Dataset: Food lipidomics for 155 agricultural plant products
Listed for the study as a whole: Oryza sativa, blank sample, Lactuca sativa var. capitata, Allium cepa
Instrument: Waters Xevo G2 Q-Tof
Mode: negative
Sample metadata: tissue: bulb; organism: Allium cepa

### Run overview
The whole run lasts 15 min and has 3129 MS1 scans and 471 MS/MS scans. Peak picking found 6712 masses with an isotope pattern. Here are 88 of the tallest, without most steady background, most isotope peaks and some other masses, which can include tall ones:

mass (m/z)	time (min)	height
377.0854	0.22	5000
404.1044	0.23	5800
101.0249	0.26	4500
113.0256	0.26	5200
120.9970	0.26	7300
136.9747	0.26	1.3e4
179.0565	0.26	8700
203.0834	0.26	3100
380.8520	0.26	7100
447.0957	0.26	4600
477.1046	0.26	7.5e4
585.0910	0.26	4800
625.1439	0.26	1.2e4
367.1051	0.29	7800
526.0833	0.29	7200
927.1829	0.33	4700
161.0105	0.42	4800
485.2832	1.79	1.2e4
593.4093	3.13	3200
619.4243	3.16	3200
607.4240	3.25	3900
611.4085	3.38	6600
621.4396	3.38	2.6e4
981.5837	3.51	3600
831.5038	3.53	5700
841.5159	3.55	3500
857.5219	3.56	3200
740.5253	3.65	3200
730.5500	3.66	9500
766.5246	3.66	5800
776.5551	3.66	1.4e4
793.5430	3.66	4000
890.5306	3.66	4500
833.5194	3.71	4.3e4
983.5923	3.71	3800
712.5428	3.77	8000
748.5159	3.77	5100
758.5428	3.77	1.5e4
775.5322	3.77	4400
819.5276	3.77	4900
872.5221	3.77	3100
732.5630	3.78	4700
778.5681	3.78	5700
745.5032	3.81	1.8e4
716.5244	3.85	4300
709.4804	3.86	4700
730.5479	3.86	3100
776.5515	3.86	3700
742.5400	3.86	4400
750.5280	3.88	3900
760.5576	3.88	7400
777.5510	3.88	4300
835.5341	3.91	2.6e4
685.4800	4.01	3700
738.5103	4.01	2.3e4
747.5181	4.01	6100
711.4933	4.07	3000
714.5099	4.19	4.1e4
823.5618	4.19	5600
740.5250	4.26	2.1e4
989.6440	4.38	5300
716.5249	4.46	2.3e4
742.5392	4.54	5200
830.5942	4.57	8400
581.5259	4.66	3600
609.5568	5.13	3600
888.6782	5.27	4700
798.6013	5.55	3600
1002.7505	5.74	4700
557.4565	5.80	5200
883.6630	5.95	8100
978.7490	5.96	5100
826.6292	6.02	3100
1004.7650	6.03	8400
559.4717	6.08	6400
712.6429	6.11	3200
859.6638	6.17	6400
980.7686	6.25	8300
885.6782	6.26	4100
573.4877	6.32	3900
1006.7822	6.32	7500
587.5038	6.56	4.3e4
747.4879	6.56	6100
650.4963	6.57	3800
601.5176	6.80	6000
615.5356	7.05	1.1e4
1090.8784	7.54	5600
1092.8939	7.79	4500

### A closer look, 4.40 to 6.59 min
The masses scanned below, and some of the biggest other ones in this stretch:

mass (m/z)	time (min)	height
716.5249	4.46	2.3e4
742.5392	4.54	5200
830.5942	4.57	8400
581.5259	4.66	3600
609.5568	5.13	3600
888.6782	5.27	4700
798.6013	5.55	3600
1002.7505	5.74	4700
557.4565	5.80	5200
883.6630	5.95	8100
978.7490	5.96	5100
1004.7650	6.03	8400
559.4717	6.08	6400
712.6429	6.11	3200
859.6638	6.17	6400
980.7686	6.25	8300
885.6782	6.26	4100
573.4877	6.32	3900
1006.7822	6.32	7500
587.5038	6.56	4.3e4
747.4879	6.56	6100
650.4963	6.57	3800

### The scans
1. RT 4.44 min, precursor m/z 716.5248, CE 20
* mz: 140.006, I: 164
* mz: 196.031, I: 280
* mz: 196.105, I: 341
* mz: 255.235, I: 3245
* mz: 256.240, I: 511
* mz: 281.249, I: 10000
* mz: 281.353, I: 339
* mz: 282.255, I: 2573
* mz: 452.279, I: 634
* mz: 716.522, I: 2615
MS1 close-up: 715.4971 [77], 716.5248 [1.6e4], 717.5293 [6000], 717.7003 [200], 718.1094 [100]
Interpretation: Tentatively the lipid PE 34:1 (C39H76NO8P, [M-H]-).

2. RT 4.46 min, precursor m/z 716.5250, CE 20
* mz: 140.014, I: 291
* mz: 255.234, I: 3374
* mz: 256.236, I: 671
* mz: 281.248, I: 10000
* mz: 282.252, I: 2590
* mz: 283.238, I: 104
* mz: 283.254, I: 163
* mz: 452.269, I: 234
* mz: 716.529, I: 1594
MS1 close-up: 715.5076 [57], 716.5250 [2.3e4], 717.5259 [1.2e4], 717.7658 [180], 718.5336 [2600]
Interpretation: Tentatively the lipid PE 34:1 (C39H76NO8P, [M-H]-). A better scan would help confirm this.

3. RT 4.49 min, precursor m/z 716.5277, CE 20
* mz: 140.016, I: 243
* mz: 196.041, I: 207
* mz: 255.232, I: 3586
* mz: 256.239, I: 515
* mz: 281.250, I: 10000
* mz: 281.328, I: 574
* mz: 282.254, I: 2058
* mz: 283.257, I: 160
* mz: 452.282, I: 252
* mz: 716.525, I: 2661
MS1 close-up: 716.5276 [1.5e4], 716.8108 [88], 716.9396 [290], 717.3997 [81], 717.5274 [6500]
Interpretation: Tentatively the lipid PE 34:1 (C39H76NO8P, [M-H]-).

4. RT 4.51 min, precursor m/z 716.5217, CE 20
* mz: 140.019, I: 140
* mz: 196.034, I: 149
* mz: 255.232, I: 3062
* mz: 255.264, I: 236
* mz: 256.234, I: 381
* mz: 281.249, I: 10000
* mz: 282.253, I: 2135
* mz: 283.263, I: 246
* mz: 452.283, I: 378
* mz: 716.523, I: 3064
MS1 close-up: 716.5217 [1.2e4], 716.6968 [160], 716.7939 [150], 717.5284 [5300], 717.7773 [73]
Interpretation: Tentatively the lipid PE 34:1 (C39H76NO8P, [M-H]-).

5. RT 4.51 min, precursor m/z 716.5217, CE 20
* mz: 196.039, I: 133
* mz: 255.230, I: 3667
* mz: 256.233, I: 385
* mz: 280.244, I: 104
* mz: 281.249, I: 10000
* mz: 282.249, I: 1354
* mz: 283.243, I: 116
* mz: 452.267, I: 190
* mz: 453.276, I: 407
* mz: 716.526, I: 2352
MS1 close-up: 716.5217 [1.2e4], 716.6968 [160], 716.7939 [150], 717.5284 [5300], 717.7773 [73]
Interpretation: Tentatively the lipid PE 34:1 (C39H76NO8P, [M-H]-).

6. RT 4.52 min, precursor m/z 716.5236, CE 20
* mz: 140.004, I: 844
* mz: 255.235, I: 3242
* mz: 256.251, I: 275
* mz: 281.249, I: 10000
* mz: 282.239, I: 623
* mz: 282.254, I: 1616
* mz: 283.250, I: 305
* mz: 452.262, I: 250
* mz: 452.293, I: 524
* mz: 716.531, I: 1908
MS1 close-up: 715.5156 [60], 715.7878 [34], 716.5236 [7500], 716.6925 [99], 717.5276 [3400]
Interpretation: Tentatively the lipid PE 34:1 (C39H76NO8P, [M-H]-).

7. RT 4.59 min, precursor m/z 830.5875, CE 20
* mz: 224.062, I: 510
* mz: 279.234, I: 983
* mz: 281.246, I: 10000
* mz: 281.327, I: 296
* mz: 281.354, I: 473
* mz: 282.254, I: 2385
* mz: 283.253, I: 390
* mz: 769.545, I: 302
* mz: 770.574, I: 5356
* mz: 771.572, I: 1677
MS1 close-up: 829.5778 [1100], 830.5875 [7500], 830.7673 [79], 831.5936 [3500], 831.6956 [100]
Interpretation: Ion formula C45H85NO10P-; adduct and structure open. A better scan would help confirm this. Some main peaks are unassigned, so the spectrum may be mixed.

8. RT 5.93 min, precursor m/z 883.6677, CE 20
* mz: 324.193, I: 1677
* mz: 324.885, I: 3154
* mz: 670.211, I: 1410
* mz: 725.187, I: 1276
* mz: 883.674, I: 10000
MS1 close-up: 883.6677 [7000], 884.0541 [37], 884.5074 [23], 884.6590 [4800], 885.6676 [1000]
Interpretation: Tentative composition C54H91O9-. A better scan would help confirm this.

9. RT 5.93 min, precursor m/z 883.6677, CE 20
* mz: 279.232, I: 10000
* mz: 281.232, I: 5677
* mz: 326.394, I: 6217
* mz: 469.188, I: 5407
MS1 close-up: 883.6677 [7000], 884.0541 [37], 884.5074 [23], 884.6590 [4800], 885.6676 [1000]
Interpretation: Likely CCCCCC=CCC=CCCCCCCCC(=O)OCC1OC(OC2CCC3(C)C(=CCC4C3CCC3(C)C(C(C)CCC(CC)C(C)C)CCC43)C2)C(O)C(O)C1O or a close isomer (C53H90O7, [M+HCOO]-).

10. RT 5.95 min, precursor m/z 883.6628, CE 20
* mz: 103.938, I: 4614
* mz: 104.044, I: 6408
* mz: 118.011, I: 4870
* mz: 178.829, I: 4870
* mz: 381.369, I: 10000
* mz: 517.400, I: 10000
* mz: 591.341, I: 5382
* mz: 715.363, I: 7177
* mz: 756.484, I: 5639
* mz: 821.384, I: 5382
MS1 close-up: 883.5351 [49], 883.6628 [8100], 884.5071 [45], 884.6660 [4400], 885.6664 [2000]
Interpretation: Tentative composition C54H91O9-. A better scan would help confirm this. Some main peaks are unassigned, so the spectrum may be mixed.

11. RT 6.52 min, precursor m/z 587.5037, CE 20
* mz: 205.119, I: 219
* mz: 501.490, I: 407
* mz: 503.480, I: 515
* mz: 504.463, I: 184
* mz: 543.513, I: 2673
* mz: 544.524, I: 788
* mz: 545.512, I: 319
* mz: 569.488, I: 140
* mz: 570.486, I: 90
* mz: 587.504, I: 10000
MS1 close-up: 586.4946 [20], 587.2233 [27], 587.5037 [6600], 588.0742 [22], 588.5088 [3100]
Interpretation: Assigned ions: 543.513 C37H67O2-, 503.480 C34H63O2-. Likely formula C38H68O4 ([M-H]-, ion C38H67O4-).

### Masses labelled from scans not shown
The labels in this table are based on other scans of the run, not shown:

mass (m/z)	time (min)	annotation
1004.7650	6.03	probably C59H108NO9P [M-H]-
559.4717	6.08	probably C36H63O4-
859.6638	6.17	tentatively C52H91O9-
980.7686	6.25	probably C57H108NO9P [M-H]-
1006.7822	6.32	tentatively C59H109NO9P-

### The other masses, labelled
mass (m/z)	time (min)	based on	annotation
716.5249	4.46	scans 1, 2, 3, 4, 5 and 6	tentatively PE 34:1, C39H76NO8P [M-H]-
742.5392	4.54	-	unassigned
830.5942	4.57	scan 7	probably C45H85NO10P- (the spectrum may be mixed)
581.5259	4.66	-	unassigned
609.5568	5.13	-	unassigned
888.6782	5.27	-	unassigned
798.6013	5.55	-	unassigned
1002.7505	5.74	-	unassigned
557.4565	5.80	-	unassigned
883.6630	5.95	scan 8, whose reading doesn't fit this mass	unassigned
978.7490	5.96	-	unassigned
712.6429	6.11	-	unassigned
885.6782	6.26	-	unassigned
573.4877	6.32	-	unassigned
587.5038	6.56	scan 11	probably C38H68O4 [M-H]-
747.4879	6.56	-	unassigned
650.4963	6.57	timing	probably [M+NO3]- of the molecule that gives 587.5038 (C38H68O4)

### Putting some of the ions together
- At 6.56 min, 2 masses probably come from one molecule, C38H68O4: 587.5038 [M-H]- and 650.4963 [M+NO3]-.